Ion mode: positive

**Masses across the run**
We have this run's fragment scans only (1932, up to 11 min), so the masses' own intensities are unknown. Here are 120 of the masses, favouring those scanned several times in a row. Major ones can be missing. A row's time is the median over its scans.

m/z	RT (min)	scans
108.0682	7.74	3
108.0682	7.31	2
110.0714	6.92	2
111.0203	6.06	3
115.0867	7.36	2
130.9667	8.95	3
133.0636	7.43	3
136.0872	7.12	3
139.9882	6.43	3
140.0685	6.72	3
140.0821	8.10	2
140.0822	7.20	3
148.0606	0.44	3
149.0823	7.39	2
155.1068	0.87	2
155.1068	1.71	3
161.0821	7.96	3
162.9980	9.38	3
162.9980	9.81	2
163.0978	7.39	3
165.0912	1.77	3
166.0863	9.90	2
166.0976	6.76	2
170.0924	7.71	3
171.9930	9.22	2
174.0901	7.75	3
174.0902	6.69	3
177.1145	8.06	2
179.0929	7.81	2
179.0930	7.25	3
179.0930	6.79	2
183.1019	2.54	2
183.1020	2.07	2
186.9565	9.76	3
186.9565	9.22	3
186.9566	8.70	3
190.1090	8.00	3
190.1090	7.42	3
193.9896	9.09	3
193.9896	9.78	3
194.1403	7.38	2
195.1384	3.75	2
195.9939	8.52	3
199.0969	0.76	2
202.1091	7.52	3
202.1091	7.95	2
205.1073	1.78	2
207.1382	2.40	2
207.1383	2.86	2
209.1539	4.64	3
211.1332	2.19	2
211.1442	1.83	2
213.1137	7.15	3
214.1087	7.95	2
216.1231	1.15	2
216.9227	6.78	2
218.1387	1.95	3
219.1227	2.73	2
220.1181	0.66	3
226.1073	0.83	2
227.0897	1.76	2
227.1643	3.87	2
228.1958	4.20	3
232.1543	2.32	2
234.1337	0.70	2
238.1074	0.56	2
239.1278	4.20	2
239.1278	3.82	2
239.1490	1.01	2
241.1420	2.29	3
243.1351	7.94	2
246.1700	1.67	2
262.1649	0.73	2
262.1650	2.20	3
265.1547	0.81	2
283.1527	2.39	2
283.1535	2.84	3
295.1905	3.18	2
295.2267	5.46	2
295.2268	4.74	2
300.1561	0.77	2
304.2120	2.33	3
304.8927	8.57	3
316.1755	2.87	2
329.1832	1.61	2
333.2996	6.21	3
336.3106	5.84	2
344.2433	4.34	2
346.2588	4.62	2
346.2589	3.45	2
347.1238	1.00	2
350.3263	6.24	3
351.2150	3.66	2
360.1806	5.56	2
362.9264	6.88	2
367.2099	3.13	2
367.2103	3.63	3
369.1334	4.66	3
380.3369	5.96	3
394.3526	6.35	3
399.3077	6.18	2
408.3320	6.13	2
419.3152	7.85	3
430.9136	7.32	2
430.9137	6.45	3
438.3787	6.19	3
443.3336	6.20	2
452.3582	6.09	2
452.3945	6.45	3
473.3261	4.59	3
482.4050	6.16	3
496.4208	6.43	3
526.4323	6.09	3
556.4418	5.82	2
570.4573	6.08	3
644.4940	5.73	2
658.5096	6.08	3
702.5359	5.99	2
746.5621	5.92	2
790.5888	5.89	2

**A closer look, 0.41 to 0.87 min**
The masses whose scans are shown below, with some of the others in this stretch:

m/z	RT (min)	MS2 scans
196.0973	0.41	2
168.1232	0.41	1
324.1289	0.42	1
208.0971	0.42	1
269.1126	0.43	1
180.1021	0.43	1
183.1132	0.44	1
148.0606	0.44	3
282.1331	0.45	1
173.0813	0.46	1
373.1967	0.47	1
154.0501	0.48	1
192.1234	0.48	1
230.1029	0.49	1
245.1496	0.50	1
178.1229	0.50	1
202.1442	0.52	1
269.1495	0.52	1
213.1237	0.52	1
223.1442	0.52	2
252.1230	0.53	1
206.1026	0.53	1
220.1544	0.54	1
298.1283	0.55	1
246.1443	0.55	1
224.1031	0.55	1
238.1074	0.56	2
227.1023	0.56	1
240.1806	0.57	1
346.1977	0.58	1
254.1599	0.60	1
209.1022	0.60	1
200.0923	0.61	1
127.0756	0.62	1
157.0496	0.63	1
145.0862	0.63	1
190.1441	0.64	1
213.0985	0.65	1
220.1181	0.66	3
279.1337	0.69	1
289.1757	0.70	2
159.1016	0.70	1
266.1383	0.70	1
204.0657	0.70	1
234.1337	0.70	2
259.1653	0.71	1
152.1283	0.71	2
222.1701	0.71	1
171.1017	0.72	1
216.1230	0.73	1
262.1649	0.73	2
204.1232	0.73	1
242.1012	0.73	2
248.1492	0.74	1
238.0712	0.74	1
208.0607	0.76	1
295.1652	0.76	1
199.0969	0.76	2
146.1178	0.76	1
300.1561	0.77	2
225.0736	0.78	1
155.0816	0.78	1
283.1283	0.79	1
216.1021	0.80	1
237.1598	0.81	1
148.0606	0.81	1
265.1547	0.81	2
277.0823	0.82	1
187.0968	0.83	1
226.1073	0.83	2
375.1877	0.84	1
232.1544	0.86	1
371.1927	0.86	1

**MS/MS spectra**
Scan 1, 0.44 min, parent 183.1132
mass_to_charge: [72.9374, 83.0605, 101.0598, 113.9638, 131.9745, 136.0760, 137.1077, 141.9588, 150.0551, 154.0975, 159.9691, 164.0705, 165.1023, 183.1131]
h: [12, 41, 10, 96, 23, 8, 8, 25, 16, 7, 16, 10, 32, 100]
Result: Ion formula probably C9H15N2O2+. This ion alone may not settle the call.

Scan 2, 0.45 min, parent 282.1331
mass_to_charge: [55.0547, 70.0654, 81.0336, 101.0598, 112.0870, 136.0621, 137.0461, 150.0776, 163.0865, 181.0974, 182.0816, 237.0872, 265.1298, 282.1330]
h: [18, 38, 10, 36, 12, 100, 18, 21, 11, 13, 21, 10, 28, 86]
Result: Ion formula probably C14H20NO5+. This scan alone may not settle the call.

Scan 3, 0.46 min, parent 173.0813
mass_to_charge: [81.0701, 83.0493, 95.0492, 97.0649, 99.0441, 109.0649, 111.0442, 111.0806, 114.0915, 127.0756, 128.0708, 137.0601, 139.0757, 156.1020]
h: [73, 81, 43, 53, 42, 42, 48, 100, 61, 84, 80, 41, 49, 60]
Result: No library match. No formula scored well. Losses from the precursor: 2 H2O to 137.0601, CH2O2 to 127.0756, CH2O2 + H2O to 109.0649. Small ions: 128.0708 C6H10NO2+, 127.0756 C7H11O2+, 111.0806 C7H11O+, 111.0442 C6H7O2+, 109.0649 C7H9O+, 99.0441 C5H7O2+, 97.0649 C6H9O+, 95.0492 C6H7O+, 83.0493 C5H7O+, 81.0701 C6H9+.

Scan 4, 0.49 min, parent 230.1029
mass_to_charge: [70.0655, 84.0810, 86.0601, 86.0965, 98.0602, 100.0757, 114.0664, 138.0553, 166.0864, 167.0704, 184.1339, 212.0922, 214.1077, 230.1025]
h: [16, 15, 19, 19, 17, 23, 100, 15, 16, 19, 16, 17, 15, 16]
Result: Ion formula probably C10H16NO5+.
Peak formulas, by exact mass:
70.0655 C4H8N+
84.0810 C5H10N+
86.0601 C4H8NO+
86.0965 C5H12N+
98.0602 C5H8NO+
100.0757 C5H10NO+
138.0553 C7H8NO2+
166.0864 C9H12NO2+
167.0704 C9H11O3+
212.0922 C10H14NO4+
230.1025 precursor

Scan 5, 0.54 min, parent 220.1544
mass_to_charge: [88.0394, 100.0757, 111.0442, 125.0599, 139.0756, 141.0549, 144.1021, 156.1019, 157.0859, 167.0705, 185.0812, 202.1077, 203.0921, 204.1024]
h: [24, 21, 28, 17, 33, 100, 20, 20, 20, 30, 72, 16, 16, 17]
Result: Ion formula probably C10H22NO4+.

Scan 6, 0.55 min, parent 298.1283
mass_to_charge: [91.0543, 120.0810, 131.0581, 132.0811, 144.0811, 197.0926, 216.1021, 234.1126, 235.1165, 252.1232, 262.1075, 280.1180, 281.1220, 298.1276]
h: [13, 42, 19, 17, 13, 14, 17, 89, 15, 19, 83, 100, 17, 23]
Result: Ion C14H20NO6+, likely [M+H]+ of C14H19NO6; structure open.
Ranked candidates for C14H19NO6 [M+H]+:
O=C(O)C(Cc1ccccc1)NCC1(O)OCC(O)C1O (24%)
O=C(O)C(Cc1ccccc1)NCC(=O)C(O)C(O)CO (19%)
none of these (57%)
Peak formulas, by exact mass:
91.0543 C7H7+
120.0810 C8H10N+
132.0811 C9H10N+
144.0811 C10H10N+
216.1021 C13H14NO2+
234.1126 C13H16NO3+
252.1232 C13H18NO4+
262.1075 C14H16NO4+
280.1180 C14H18NO5+
298.1276 precursor

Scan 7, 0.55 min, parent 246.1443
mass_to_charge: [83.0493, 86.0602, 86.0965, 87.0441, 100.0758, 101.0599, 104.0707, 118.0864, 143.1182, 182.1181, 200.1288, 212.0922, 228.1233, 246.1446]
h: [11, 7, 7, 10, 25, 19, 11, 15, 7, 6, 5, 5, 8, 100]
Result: Ion C10H20N3O4+, likely [M+H]+ of C10H19N3O4; structure open.
Peak formulas, by exact mass:
83.0493 C5H7O+
86.0602 C4H8NO+
86.0965 C5H12N+
87.0441 C4H7O2+
100.0758 C5H10NO+
101.0599 C5H9O2+
104.0707 C4H10NO2+
118.0864 C5H12NO2+
143.1182 C7H15N2O+
246.1446 precursor

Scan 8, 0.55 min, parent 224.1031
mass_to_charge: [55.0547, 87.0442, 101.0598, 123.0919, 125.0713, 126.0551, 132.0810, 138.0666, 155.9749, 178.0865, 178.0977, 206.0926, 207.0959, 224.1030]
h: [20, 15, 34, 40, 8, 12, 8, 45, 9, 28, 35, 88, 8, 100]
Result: Composition C10H14N3O3+; not identified further.
Peak formulas, by exact mass:
55.0547 C4H7+
87.0442 C4H7O2+
101.0598 C5H9O2+
123.0919 C7H11N2+
125.0713 C6H9N2O+
126.0551 C6H8NO2+
132.0810 C9H10N+
138.0666 C6H8N3O+
178.0977 C9H12N3O+
206.0926 C10H12N3O2+
224.1030 precursor

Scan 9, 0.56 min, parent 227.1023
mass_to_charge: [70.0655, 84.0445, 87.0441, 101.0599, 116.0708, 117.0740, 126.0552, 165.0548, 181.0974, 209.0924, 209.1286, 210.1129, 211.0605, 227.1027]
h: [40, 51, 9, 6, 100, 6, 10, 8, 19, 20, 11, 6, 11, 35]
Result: Ion C10H15N2O4+, likely [M+H]+ of C10H14N2O4; structure open. Class: Carboxylic acids and derivatives.
Peak formulas, by exact mass:
70.0655 C4H8N+
84.0445 C4H6NO+
87.0441 C4H7O2+
101.0599 C5H9O2+
116.0708 C5H10NO2+
126.0552 C6H8NO2+
165.0548 C9H9O3+
181.0974 C9H13N2O2+
209.0924 C10H13N2O3+
227.1027 precursor

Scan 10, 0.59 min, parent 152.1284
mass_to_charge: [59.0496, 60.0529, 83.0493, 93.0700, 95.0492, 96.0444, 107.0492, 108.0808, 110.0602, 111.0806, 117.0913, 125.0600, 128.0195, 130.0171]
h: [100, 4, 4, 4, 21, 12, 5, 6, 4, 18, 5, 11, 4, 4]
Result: Ion C6H18NO3+, likely [M+NH4]+ of C6H14O3; structure open. Class: Organooxygen compounds.
Ranked candidates for C6H14O3 [M+NH4]+:
poly(propylene glycol) macromolecule, CC(O)COC(C)CO (11%)
1,1'-oxydi-2-propanol, CC(O)COCC(C)O (7%)
none of these (82%)
Peak formulas, by exact mass:
59.0496 C3H7O+
117.0913 C6H13O2+

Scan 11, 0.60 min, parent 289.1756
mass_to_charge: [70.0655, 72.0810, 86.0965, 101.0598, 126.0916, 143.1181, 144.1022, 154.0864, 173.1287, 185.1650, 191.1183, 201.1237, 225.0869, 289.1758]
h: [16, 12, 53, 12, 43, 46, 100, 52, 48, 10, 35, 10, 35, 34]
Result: Ion C13H25N2O5+, likely [M+H]+ of C13H24N2O5; structure open. Class: Carboxylic acids and derivatives.
Peak formulas, by exact mass:
70.0655 C4H8N+
72.0810 C4H10N+
86.0965 C5H12N+
101.0598 C5H9O2+
126.0916 C7H12NO+
143.1181 C7H15N2O+
144.1022 C7H14NO2+
154.0864 C8H12NO2+
173.1287 C8H17N2O2+
185.1650 C10H21N2O+
191.1183 C11H15N2O+
201.1237 C9H17N2O3+
289.1758 precursor

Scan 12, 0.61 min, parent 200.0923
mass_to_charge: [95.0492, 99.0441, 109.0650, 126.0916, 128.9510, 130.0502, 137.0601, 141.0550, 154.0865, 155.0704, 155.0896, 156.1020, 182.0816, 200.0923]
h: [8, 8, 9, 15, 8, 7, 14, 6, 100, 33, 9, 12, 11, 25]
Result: Composition C9H14NO4+; not identified further.
Peak formulas, by exact mass:
95.0492 C6H7O+
99.0441 C5H7O2+
109.0650 C7H9O+
126.0916 C7H12NO+
130.0502 C5H8NO3+
137.0601 C8H9O2+
141.0550 C7H9O3+
154.0865 C8H12NO2+
155.0704 C8H11O3+
156.1020 C8H14NO2+
182.0816 C9H12NO3+
200.0923 precursor

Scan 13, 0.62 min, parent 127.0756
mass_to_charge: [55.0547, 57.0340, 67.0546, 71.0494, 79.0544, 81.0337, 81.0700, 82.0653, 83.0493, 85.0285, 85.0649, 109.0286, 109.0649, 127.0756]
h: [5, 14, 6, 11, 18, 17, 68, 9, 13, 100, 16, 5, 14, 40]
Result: Composition C7H11O2+; not identified further.
Peak formulas, by exact mass:
55.0547 C4H7+
57.0340 C3H5O+
67.0546 C5H7+
71.0494 C4H7O+
79.0544 C6H7+
81.0337 C5H5O+
81.0700 C6H9+
83.0493 C5H7O+
85.0285 C4H5O2+
85.0649 C5H9O+
109.0649 C7H9O+
127.0756 precursor

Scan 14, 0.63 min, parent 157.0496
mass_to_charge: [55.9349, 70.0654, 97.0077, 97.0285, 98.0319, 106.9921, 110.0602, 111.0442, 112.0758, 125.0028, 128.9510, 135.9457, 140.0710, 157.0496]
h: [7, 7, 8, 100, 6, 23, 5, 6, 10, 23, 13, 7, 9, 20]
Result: Ion C7H9O4+, likely [M+H]+ of C7H8O4; structure open.
Peak formulas, by exact mass:
97.0285 C5H5O2+
111.0442 C6H7O2+
157.0496 precursor

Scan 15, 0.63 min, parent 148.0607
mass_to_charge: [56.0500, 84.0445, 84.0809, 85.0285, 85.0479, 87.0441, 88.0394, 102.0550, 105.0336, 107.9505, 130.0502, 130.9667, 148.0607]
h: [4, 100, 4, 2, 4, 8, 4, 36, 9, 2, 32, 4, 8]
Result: Neutral formula C5H9NO4 ([M+H]+); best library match glutamic acid, SMILES NC(CCC(=O)O)C(=O)O. Belongs to Organic acids and derivatives / Carboxylic acids and derivatives.
Peak formulas, by exact mass:
56.0500 C3H6N+
84.0445 C4H6NO+
85.0285 C4H5O2+
102.0550 C4H8NO2+
130.0502 C5H8NO3+
148.0607 precursor

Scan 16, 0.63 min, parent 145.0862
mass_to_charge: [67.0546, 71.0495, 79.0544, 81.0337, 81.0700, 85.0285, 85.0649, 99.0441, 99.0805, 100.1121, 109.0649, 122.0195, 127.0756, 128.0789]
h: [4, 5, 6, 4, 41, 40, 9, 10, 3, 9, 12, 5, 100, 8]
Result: Ion C7H13O3+, likely [M+H]+ of C7H12O3; structure open.
Ranked candidates for C7H12O3 [M+H]+:
3-(oxolan-2-yl)propanoic acid, O=C(O)CCC1CCCO1 (6%)
5-(2-hydroxypropyl)oxolan-2-one, CC(O)CC1CCC(=O)O1 (4%)
none of these (90%)
Peak formulas, by exact mass:
71.0495 C4H7O+
79.0544 C6H7+
81.0337 C5H5O+
81.0700 C6H9+
85.0285 C4H5O2+
85.0649 C5H9O+
99.0441 C5H7O2+
109.0649 C7H9O+
127.0756 C7H11O2+

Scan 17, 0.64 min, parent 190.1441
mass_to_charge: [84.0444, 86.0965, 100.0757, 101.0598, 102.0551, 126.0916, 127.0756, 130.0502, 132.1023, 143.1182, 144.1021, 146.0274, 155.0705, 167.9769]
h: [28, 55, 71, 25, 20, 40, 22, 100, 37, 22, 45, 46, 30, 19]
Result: Ion formula probably C9H20NO3+.
Peak formulas, by exact mass:
84.0444 C4H6NO+
86.0965 C5H12N+
100.0757 C5H10NO+
101.0598 C5H9O2+
102.0551 C4H8NO2+
126.0916 C7H12NO+
127.0756 C7H11O2+
132.1023 C6H14NO2+
144.1021 C7H14NO2+

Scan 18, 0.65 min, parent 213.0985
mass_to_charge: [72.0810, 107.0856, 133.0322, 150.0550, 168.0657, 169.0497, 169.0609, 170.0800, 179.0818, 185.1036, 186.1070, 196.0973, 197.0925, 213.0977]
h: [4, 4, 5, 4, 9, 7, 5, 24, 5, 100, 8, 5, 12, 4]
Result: Ion C8H13N4O3+, likely [M+H]+ of C8H12N4O3; structure open.
Ranked candidates for C8H12N4O3 [M+H]+:
CN(C=O)c1c(N)n(C)c(=O)n(C)c1=O (48%)
none of these (52%)
Peak formulas, by exact mass:
169.0609 C7H9N2O3+
170.0800 C6H10N4O2+•
185.1036 C7H13N4O2+
213.0977 precursor

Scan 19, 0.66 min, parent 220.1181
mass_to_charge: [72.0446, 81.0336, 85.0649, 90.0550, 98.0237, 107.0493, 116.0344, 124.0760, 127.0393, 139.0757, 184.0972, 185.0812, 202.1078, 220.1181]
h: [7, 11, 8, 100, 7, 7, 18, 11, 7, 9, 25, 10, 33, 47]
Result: Composition C9H18NO5+; not identified further.
Peak formulas, by exact mass:
72.0446 C3H6NO+
81.0336 C5H5O+
85.0649 C5H9O+
90.0550 C3H8NO2+
98.0237 C4H4NO2+
107.0493 C7H7O+
116.0344 C4H6NO3+
124.0760 C7H10NO+
127.0393 C6H7O3+
139.0757 C8H11O2+
184.0972 C9H14NO3+
185.0812 C9H13O4+
202.1078 C9H16NO4+
220.1181 precursor

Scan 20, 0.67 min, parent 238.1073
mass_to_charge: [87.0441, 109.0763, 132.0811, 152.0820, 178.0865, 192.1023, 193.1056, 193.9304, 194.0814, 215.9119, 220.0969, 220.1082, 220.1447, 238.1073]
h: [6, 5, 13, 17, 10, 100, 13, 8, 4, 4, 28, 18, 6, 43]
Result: Ion C12H16NO4+, likely [M+H]+ of C12H15NO4; structure open.
Peak formulas, by exact mass:
87.0441 C4H7O2+
132.0811 C9H10N+
178.0865 C10H12NO2+
192.1023 C11H14NO2+
194.0814 C10H12NO3+
220.0969 C12H14NO3+
238.1073 precursor

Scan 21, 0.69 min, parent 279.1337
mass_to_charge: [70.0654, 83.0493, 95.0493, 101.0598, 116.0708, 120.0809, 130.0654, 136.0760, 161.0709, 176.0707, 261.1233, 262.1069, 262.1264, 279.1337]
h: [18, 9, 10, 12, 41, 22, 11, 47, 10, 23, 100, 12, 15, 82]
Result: Ion C14H19N2O4+, likely [M+H]+ of C14H18N2O4; structure open. Class: Carboxylic acids and derivatives.
Peak formulas, by exact mass:
70.0654 C4H8N+
83.0493 C5H7O+
95.0493 C6H7O+
101.0598 C5H9O2+
116.0708 C5H10NO2+
120.0809 C8H10N+
130.0654 C9H8N+
136.0760 C8H10NO+
161.0709 C9H9N2O+
176.0707 C10H10NO2+
261.1233 C14H17N2O3+
262.1069 C14H16NO4+
279.1337 precursor

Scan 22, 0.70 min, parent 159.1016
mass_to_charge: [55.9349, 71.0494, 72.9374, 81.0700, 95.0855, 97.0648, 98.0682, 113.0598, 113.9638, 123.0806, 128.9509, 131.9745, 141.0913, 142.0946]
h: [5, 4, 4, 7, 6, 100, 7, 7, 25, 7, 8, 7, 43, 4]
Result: Ion C8H15O3+, likely [M+H]+ of C8H14O3; structure open.
Peak formulas, by exact mass:
71.0494 C4H7O+
81.0700 C6H9+
95.0855 C7H11+
97.0648 C6H9O+
113.0598 C6H9O2+
123.0806 C8H11O+
141.0913 C8H13O2+

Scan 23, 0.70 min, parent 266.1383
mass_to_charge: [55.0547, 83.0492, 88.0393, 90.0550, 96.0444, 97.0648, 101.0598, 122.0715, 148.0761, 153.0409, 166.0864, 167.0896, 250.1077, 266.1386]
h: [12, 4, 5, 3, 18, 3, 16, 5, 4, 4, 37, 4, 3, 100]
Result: Ion formula probably C14H20NO4+.
Peak formulas, by exact mass:
55.0547 C4H7+
83.0492 C5H7O+
88.0393 C3H6NO2+
90.0550 C3H8NO2+
96.0444 C5H6NO+
97.0648 C6H9O+
101.0598 C5H9O2+
148.0761 C9H10NO+
166.0864 C9H12NO2+
250.1077 C13H16NO4+
266.1386 precursor

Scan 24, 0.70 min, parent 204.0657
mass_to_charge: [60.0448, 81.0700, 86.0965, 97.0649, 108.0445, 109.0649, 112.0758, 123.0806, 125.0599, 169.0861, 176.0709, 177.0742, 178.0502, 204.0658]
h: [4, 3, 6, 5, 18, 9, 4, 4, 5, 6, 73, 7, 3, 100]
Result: Ion formula probably C11H10NO3+. This ion alone may not settle the call.
Peak formulas, by exact mass:
108.0445 C6H6NO+
176.0709 C10H10NO2+
178.0502 C9H8NO3+
204.0658 precursor

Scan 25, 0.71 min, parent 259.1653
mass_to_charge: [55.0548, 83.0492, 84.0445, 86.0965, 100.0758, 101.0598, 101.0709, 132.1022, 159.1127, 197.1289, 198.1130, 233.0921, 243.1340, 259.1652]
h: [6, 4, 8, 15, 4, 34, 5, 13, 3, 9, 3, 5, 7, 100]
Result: Composition C12H23N2O4+; not identified further.
Peak formulas, by exact mass:
55.0548 C4H7+
83.0492 C5H7O+
84.0445 C4H6NO+
86.0965 C5H12N+
100.0758 C5H10NO+
101.0598 C5H9O2+
101.0709 C4H9N2O+
132.1022 C6H14NO2+
159.1127 C7H15N2O2+
197.1289 C10H17N2O2+
198.1130 C10H16NO3+
243.1340 C11H19N2O4+
259.1652 precursor

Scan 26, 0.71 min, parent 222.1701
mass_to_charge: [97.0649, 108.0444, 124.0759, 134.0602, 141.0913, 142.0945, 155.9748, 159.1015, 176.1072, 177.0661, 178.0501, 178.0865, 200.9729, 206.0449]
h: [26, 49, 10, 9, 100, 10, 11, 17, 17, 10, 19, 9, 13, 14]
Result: Ion C10H24NO4+, likely [M+NH4]+ of C10H20O4; structure open.
Peak formulas, by exact mass:
97.0649 C6H9O+
141.0913 C8H13O2+
159.1015 C8H15O3+

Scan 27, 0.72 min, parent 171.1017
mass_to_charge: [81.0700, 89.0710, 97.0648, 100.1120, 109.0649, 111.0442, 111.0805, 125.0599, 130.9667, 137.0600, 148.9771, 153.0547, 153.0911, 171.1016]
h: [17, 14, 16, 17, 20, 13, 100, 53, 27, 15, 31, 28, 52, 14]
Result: Composition C9H15O3+; not identified further.
Peak formulas, by exact mass:
81.0700 C6H9+
97.0648 C6H9O+
109.0649 C7H9O+
111.0442 C6H7O2+
111.0805 C7H11O+
125.0599 C7H9O2+
137.0600 C8H9O2+
153.0911 C9H13O2+
171.1016 precursor

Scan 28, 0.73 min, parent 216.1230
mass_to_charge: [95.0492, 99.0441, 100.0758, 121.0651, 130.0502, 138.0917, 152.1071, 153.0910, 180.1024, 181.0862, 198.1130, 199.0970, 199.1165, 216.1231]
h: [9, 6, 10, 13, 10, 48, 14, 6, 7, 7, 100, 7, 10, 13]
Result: Ion C10H18NO4+, likely [M+H]+ of C10H17NO4; structure open.
Peak formulas, by exact mass:
95.0492 C6H7O+
99.0441 C5H7O2+
100.0758 C5H10NO+
121.0651 C8H9O+
130.0502 C5H8NO3+
138.0917 C8H12NO+
152.1071 C9H14NO+
153.0910 C9H13O2+
180.1024 C10H14NO2+
181.0862 C10H13O3+
198.1130 C10H16NO3+
199.0970 C10H15O4+
216.1231 precursor

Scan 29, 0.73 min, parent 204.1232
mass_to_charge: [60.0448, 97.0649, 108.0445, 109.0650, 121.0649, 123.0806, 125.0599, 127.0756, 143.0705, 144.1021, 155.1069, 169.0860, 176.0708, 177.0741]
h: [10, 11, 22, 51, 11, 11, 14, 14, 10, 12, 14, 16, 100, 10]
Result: Composition C9H18NO4+; not identified further.
Peak formulas, by exact mass:
97.0649 C6H9O+
109.0650 C7H9O+
121.0649 C8H9O+
123.0806 C8H11O+
125.0599 C7H9O2+
127.0756 C7H11O2+
143.0705 C7H11O3+
169.0860 C9H13O3+

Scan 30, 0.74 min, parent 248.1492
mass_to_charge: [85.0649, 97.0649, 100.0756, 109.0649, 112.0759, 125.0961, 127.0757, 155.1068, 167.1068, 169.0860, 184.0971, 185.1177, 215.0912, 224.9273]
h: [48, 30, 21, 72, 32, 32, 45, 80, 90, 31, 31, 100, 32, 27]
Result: Composition C11H22NO5+; not identified further.
Peak formulas, by exact mass:
85.0649 C5H9O+
97.0649 C6H9O+
109.0649 C7H9O+
125.0961 C8H13O+
127.0757 C7H11O2+
155.1068 C9H15O2+
167.1068 C10H15O2+
169.0860 C9H13O3+
184.0971 C9H14NO3+
185.1177 C10H17O3+

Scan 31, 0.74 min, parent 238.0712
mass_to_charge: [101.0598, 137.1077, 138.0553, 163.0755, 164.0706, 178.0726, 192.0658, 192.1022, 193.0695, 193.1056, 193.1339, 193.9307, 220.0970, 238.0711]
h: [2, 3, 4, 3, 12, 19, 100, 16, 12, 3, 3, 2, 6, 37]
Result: Ion C11H12NO5+, likely [M+H]+ of C11H11NO5; structure open.
Peak formulas, by exact mass:
164.0706 C9H10NO2+
192.0658 C10H10NO3+
238.0711 precursor

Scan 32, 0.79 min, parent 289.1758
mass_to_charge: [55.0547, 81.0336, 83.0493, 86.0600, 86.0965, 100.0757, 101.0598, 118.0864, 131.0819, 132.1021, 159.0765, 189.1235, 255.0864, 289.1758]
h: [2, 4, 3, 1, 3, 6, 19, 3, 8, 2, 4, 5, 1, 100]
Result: Composition C13H25N2O5+; not identified further. Class: Carboxylic acids and derivatives.
Peak formulas, by exact mass:
55.0547 C4H7+
81.0336 C5H5O+
83.0493 C5H7O+
86.0600 C4H8NO+
86.0965 C5H12N+
100.0757 C5H10NO+
101.0598 C5H9O2+
118.0864 C5H12NO2+
131.0819 C5H11N2O2+
132.1021 C6H14NO2+
159.0765 C6H11N2O3+
189.1235 C8H17N2O3+
289.1758 precursor

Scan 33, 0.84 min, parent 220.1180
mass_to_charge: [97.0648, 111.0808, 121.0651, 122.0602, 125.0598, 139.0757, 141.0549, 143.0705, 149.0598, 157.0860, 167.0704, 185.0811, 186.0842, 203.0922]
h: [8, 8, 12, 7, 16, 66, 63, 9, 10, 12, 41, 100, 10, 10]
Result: Ion C9H18NO5+, likely [M+NH4]+ of C9H14O5; structure open.
Peak formulas, by exact mass:
97.0648 C6H9O+
111.0808 C7H11O+
121.0651 C8H9O+
125.0598 C7H9O2+
139.0757 C8H11O2+
141.0549 C7H9O3+
143.0705 C7H11O3+
149.0598 C9H9O2+
157.0860 C8H13O3+
167.0704 C9H11O3+
185.0811 C9H13O4+
203.0922 C9H15O5+

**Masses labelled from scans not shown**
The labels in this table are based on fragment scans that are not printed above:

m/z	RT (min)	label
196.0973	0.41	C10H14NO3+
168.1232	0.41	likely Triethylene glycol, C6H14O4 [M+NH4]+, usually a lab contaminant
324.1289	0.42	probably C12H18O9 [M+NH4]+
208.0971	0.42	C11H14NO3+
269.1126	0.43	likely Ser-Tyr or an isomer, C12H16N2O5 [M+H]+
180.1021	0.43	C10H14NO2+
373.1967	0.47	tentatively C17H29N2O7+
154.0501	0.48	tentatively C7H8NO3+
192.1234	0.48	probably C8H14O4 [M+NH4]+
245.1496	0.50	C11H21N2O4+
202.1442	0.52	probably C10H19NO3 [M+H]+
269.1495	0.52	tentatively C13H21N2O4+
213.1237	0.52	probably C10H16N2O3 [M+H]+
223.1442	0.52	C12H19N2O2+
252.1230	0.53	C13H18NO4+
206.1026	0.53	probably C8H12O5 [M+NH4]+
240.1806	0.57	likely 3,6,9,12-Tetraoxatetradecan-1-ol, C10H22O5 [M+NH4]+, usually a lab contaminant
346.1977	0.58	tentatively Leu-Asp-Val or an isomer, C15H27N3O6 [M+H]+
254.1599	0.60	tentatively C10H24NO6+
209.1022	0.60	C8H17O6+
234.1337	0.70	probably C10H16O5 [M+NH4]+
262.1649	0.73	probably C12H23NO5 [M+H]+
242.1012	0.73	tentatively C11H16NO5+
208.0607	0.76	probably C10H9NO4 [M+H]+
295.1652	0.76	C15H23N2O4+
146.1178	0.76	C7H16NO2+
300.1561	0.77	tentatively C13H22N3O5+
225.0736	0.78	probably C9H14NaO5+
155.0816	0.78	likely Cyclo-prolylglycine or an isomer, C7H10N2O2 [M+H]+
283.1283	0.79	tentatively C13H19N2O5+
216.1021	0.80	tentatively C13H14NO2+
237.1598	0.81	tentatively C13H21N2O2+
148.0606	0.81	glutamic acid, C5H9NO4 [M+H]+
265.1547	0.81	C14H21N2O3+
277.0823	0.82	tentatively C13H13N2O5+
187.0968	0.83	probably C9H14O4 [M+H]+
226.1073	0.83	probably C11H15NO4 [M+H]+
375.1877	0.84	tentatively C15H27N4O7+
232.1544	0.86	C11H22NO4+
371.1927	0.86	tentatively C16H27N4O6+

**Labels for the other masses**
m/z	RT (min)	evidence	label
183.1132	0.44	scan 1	tentatively C9H15N2O2+
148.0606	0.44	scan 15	putatively glutamic acid, C5H9NO4 [M+H]+
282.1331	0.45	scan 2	tentatively C14H20NO5+
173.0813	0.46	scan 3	no label
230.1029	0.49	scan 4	tentatively C10H16NO5+
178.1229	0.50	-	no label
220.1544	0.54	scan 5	tentatively C10H22NO4+
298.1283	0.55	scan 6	probably C14H19NO6 [M+H]+
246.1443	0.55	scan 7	probably C10H19N3O4 [M+H]+
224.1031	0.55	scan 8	C10H14N3O3+
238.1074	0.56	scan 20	probably C12H15NO4 [M+H]+
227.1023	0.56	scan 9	probably C10H14N2O4 [M+H]+
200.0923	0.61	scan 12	C9H14NO4+
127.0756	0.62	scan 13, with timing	probably [M+H-H2O]+ of the molecule that gives 145.0862 (C7H12O3)
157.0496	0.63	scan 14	probably C7H8O4 [M+H]+
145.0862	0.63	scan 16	probably C7H12O3 [M+H]+
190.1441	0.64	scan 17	tentatively C9H20NO3+
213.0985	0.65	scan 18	probably C8H12N4O3 [M+H]+
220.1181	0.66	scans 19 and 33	probably C9H14O5 [M+NH4]+
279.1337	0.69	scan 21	probably C14H18N2O4 [M+H]+
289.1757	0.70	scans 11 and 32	probably C13H24N2O5 [M+H]+
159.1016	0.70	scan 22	probably C8H14O3 [M+H]+
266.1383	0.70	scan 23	tentatively C14H20NO4+
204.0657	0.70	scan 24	tentatively C11H10NO3+
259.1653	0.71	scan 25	C12H23N2O4+
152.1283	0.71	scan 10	probably C6H14O3 [M+NH4]+
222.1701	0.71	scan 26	probably C10H20O4 [M+NH4]+
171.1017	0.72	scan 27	C9H15O3+
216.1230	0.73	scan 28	probably C10H17NO4 [M+H]+
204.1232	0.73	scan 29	C9H18NO4+
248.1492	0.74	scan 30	C11H22NO5+
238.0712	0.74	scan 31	probably C11H11NO5 [M+H]+
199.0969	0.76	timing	probably [M+H-H2O]+ of the molecule that gives 234.1337 (C10H16O5)

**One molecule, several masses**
- At 0.63 min, 2 masses probably come from one molecule, C7H12O3: 145.0862 [M+H]+ and 127.0756 [M+H-H2O]+.
- At 0.70 min, 2 masses probably come from one molecule, C10H16O5: 234.1337 [M+NH4]+ and 199.0969 [M+H-H2O]+.